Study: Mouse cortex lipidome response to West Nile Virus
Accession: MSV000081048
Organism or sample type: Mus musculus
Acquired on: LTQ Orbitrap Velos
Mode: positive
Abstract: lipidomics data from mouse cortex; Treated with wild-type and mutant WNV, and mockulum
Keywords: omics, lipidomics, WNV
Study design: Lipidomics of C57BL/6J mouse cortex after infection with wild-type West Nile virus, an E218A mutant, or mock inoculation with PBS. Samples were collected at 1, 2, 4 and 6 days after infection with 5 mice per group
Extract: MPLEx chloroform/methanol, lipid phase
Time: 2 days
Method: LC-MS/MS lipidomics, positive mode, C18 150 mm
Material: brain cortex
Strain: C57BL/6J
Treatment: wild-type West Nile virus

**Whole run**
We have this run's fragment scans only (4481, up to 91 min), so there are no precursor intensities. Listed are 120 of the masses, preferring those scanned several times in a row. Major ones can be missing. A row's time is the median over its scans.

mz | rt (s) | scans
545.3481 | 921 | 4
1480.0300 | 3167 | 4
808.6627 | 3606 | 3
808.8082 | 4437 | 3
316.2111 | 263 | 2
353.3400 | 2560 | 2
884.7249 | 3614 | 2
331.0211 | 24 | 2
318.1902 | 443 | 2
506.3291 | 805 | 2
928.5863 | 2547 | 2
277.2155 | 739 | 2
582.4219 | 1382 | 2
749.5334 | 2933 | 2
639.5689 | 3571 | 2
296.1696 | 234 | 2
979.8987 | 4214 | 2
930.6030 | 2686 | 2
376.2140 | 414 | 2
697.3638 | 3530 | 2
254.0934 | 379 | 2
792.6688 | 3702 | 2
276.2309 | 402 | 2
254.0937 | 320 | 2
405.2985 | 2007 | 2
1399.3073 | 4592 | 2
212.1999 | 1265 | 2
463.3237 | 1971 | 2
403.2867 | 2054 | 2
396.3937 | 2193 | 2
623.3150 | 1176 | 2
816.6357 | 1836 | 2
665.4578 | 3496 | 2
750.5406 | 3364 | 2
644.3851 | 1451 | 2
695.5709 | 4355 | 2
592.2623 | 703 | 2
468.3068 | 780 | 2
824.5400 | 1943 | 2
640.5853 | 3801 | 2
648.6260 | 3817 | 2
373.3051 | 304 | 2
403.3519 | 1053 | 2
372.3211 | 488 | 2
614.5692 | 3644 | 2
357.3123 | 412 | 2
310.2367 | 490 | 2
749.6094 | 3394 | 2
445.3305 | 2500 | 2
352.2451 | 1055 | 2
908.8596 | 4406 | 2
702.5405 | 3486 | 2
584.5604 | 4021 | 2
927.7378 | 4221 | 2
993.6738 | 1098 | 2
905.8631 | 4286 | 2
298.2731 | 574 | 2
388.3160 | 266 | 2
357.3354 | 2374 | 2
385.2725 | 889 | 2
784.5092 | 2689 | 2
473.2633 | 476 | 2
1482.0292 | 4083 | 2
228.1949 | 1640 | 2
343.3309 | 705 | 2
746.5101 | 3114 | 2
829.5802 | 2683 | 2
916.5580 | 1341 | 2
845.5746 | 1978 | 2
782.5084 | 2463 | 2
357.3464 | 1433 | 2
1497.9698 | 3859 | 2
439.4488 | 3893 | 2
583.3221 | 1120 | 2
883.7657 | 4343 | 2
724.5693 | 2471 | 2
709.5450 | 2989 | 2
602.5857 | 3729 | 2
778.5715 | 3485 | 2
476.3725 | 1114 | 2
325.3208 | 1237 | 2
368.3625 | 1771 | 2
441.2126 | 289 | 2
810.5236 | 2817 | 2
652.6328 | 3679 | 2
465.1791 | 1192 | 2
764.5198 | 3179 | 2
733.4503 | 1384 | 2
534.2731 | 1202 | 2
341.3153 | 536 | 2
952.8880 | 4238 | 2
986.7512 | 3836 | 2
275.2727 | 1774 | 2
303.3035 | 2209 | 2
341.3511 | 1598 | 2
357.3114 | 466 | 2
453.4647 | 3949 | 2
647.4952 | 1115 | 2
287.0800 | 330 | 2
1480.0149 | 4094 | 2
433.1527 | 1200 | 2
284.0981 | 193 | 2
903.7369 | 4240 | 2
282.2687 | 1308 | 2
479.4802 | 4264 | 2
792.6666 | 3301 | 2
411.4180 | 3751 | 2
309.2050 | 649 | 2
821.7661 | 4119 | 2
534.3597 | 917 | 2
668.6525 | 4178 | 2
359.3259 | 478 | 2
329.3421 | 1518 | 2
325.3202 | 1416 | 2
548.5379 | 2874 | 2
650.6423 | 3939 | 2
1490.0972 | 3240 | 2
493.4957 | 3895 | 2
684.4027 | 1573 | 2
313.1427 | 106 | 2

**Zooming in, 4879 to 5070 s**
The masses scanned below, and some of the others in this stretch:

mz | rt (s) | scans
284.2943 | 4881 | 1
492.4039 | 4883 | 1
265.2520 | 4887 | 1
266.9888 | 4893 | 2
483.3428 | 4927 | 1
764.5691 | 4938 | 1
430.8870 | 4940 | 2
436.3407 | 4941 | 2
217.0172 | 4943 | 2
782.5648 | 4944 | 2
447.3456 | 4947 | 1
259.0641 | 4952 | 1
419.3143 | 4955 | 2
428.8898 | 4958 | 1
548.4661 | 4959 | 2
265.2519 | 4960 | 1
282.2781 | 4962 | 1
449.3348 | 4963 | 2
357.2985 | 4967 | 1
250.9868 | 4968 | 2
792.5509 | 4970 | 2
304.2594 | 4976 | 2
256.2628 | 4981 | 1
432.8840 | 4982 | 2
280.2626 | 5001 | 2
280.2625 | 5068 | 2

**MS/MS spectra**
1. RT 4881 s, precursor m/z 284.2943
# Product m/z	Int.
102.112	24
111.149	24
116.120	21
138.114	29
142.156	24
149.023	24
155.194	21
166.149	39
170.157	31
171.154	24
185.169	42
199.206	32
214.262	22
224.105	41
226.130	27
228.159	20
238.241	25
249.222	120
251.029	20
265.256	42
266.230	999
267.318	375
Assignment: Best ion formula, uncertain: C18H38NO+.

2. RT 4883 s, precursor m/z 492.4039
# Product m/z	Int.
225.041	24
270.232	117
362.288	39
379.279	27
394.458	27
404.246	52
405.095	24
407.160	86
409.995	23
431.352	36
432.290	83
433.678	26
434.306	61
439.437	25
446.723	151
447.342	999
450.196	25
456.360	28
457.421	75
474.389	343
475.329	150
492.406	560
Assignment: Best ion formula, uncertain: C30H54NO4+. A better scan would help confirm this.

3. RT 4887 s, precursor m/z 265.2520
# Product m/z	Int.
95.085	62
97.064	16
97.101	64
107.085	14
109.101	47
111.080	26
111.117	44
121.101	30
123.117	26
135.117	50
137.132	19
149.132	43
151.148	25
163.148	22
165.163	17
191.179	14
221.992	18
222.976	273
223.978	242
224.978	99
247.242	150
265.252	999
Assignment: The ion is C18H33O+.

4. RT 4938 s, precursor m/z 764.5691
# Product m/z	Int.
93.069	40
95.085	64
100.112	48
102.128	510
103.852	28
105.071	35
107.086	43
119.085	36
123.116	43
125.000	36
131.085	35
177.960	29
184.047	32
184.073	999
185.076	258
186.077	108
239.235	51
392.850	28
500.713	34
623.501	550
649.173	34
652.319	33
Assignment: By mass alone: 102.128 C6H16N+, 95.085 C7H11+.

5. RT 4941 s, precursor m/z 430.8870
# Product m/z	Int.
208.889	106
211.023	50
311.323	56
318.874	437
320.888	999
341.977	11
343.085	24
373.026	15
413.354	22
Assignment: Reads as inorganic or metal-containing ion. A better scan would help confirm this.

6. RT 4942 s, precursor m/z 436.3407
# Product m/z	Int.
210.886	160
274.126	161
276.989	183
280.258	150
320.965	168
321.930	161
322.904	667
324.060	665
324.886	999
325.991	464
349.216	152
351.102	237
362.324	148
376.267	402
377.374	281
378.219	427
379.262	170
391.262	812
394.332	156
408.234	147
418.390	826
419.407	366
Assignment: Best ion formula, uncertain: C26H46NO4+. Much of the strong signal is not assigned to this ion.

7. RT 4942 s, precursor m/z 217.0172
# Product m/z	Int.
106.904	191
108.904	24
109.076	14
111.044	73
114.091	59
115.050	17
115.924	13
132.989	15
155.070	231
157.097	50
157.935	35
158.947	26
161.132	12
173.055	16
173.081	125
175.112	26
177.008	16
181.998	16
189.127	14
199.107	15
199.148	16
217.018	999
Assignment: By mass alone: 111.044 C6H7O2+.

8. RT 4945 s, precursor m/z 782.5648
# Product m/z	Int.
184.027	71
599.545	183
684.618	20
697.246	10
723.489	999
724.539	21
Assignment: The ion is C42H82NNaO8P+. A better scan would help confirm this.

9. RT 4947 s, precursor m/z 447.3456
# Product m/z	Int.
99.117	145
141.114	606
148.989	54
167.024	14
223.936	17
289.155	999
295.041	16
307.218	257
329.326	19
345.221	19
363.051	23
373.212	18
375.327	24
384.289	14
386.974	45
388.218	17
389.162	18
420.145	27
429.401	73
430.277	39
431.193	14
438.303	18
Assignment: Best ion formula, uncertain: C28H47O4+. A better scan would help confirm this. Much of the strong signal is not assigned to this ion.

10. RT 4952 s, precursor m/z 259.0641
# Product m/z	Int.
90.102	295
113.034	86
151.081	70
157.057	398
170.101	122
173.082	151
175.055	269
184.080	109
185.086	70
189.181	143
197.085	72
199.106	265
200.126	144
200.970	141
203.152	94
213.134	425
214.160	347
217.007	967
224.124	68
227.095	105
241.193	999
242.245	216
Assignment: Unassigned.

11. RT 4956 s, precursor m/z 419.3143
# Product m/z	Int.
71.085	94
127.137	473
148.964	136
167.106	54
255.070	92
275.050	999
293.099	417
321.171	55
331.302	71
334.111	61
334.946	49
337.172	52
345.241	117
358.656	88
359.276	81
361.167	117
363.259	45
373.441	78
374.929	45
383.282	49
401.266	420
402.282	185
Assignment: Best ion formula, uncertain: C26H43O4+. Much of the strong signal is not assigned to this ion.

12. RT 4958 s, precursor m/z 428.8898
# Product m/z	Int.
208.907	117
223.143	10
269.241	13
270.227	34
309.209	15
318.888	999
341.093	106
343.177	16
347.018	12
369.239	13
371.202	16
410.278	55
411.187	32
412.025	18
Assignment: The ion is C9H16Cl6O4P+. A better scan would help confirm this.

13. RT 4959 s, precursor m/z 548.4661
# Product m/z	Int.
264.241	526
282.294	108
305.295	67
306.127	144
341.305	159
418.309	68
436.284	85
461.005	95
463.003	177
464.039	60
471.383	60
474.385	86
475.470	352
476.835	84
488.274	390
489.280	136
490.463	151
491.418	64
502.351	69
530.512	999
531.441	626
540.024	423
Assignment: Best ion formula, uncertain: C34H62NO4+.

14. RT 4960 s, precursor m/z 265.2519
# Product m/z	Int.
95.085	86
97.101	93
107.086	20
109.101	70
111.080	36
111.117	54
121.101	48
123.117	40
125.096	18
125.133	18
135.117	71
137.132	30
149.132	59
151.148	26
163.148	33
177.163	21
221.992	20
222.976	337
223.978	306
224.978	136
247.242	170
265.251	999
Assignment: The ion is C18H33O+.

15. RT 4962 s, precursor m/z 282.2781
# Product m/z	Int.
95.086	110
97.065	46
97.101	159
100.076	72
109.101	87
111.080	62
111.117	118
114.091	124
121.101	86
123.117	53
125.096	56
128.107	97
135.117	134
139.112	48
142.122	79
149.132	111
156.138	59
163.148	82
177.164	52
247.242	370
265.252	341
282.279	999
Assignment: Tentatively the lipid FA 18:1 amide (C18H35NO, [M+H]+).
Annotated peaks:
m/z 95.086 C7H11+
m/z 97.065 C6H9O+
m/z 97.101 C7H13+
m/z 100.076 C5H10NO+
m/z 109.101 C8H13+
m/z 111.080 C7H11O+
m/z 111.117 C8H15+
m/z 114.091 C6H12NO+
m/z 121.101 C9H13+
m/z 123.117 C9H15+
m/z 125.096 C8H13O+
m/z 128.107 C7H14NO+
m/z 135.117 C10H15+
m/z 139.112 C9H15O+
m/z 142.122 C8H16NO+
m/z 149.132 C11H17+
m/z 156.138 C9H18NO+
m/z 247.242 C18H31+
m/z 265.252 C18H33O+
m/z 282.279 C18H36NO+ (precursor)

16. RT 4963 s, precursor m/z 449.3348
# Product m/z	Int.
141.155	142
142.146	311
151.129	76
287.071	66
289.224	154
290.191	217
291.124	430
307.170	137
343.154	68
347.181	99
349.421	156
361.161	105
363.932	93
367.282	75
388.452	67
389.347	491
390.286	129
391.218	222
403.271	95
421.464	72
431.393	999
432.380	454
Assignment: Best ion formula, uncertain: C26H45N2O4+. A better scan would help confirm this.

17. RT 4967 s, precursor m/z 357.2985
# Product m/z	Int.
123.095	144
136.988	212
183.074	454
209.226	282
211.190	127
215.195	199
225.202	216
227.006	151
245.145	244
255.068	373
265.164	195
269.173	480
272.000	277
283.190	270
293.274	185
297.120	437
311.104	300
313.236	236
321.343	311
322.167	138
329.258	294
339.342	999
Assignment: Best ion formula, uncertain: C21H41O4+. Much of the strong signal is not assigned to this ion.

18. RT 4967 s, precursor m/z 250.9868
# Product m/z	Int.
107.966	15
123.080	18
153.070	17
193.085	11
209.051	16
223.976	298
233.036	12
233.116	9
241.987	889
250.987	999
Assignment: Reads as inorganic or metal-containing ion.

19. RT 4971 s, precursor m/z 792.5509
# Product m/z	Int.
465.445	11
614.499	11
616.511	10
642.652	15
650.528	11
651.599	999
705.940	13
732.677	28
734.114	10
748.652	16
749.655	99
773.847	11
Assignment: Best ion formula, uncertain: C45H79NO8P+.

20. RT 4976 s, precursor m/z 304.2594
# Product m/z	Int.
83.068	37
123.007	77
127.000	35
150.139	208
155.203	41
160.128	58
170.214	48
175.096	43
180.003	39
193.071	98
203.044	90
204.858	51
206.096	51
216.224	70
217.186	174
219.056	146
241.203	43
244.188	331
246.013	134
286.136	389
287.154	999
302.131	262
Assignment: The ion is C18H35NNaO+. This ion alone may not settle the call.

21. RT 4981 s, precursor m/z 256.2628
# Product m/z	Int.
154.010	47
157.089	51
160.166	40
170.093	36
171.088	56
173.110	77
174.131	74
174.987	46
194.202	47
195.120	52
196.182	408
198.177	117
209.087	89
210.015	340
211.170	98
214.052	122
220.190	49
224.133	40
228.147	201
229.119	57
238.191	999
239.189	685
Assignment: Best ion formula, uncertain: C16H34NO+.

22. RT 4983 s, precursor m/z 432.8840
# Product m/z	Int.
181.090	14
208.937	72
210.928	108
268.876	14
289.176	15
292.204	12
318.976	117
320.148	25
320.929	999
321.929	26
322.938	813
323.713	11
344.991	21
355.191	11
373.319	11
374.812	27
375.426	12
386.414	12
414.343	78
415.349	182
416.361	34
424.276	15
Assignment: Reads as inorganic or metal-containing ion. A better scan would help confirm this.

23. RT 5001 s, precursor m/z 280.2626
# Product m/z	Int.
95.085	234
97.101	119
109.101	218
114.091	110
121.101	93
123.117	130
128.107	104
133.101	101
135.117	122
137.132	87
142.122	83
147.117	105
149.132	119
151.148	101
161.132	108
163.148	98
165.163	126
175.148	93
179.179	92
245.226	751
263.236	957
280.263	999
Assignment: Probably FA 18:2 amide, C18H33NO, as [M+H]+.
Annotated peaks:
m/z 95.085 C7H11+
m/z 97.101 C7H13+
m/z 109.101 C8H13+
m/z 114.091 C6H12NO+
m/z 121.101 C9H13+
m/z 123.117 C9H15+
m/z 128.107 C7H14NO+
m/z 133.101 C10H13+
m/z 135.117 C10H15+
m/z 137.132 C10H17+
m/z 142.122 C8H16NO+
m/z 147.117 C11H15+
m/z 149.132 C11H17+
m/z 151.148 C11H19+
m/z 163.148 C12H19+
m/z 165.163 C12H21+
m/z 179.179 C13H23+
m/z 245.226 C18H29+
m/z 263.236 C18H31O+
m/z 280.263 C18H34NO+ (precursor)

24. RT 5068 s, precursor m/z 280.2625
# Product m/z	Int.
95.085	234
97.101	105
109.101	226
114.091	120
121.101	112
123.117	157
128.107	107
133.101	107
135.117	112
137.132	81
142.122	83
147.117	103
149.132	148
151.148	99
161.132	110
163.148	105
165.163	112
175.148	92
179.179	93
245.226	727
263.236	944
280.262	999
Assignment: C18H34NO+; most likely C18H33NO as [M+H]+. No structure assigned. Class: Fatty Acyls.
Annotated peaks:
m/z 95.085 C7H11+
m/z 97.101 C7H13+
m/z 109.101 C8H13+
m/z 114.091 C6H12NO+
m/z 121.101 C9H13+
m/z 123.117 C9H15+
m/z 128.107 C7H14NO+
m/z 133.101 C10H13+
m/z 135.117 C10H15+
m/z 137.132 C10H17+
m/z 142.122 C8H16NO+
m/z 147.117 C11H15+
m/z 149.132 C11H17+
m/z 151.148 C11H19+
m/z 163.148 C12H19+
m/z 165.163 C12H21+
m/z 179.179 C13H23+
m/z 245.226 C18H29+
m/z 263.236 C18H31O+
m/z 280.262 C18H34NO+ (precursor)

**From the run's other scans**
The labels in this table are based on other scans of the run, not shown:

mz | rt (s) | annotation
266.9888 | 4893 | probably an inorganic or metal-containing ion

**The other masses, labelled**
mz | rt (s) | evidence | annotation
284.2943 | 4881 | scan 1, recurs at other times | tentatively C18H38NO+ (perhaps background, or a peak's tail)
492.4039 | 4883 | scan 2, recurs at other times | tentatively C30H54NO4+ (perhaps background, or a peak's tail)
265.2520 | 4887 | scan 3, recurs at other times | probably C18H33O+ (perhaps background, or a peak's tail)
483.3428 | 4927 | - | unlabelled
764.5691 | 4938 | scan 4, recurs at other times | unlabelled (perhaps background, or a peak's tail)
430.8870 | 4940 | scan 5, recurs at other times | probably an inorganic or metal-containing ion (perhaps background, or a peak's tail)
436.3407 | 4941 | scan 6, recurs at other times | tentatively C26H46NO4+ (the spectrum may be mixed) (perhaps background, or a peak's tail)
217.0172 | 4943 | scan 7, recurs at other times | unlabelled (perhaps background, or a peak's tail)
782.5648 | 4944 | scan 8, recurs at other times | probably C42H82NNaO8P+ (perhaps background, or a peak's tail)
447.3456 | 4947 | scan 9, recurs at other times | tentatively C28H47O4+ (the spectrum may be mixed) (perhaps background, or a peak's tail)
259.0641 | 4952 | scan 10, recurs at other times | unlabelled (perhaps background, or a peak's tail)
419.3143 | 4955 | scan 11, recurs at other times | tentatively C26H43O4+ (the spectrum may be mixed) (perhaps background, or a peak's tail)
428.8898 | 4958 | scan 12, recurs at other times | probably C9H16Cl6O4P+ (perhaps background, or a peak's tail)
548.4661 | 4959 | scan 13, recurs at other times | tentatively C34H62NO4+ (perhaps background, or a peak's tail)
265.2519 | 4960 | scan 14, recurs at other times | probably C18H33O+ (perhaps background, or a peak's tail)
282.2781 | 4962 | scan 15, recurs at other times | tentatively FA 18:1 amide, C18H35NO [M+H]+, usually a lab contaminant (perhaps background, or a peak's tail)
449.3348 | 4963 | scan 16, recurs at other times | tentatively C26H45N2O4+ (perhaps background, or a peak's tail)
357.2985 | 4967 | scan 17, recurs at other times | tentatively C21H41O4+ (the spectrum may be mixed) (perhaps background, or a peak's tail)
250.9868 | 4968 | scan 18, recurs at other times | probably an inorganic or metal-containing ion (perhaps background, or a peak's tail)
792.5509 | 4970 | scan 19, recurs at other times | tentatively C45H79NO8P+ (perhaps background, or a peak's tail)
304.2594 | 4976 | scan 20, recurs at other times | probably C18H35NNaO+ (perhaps background, or a peak's tail)
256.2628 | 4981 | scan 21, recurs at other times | tentatively C16H34NO+ (perhaps background, or a peak's tail)
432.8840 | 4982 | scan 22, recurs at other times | probably an inorganic or metal-containing ion (perhaps background, or a peak's tail)
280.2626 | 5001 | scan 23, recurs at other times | likely FA 18:2 amide, C18H33NO [M+H]+ (perhaps background, or a peak's tail)
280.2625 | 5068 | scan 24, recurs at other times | probably C18H33NO [M+H]+ (perhaps background, or a peak's tail)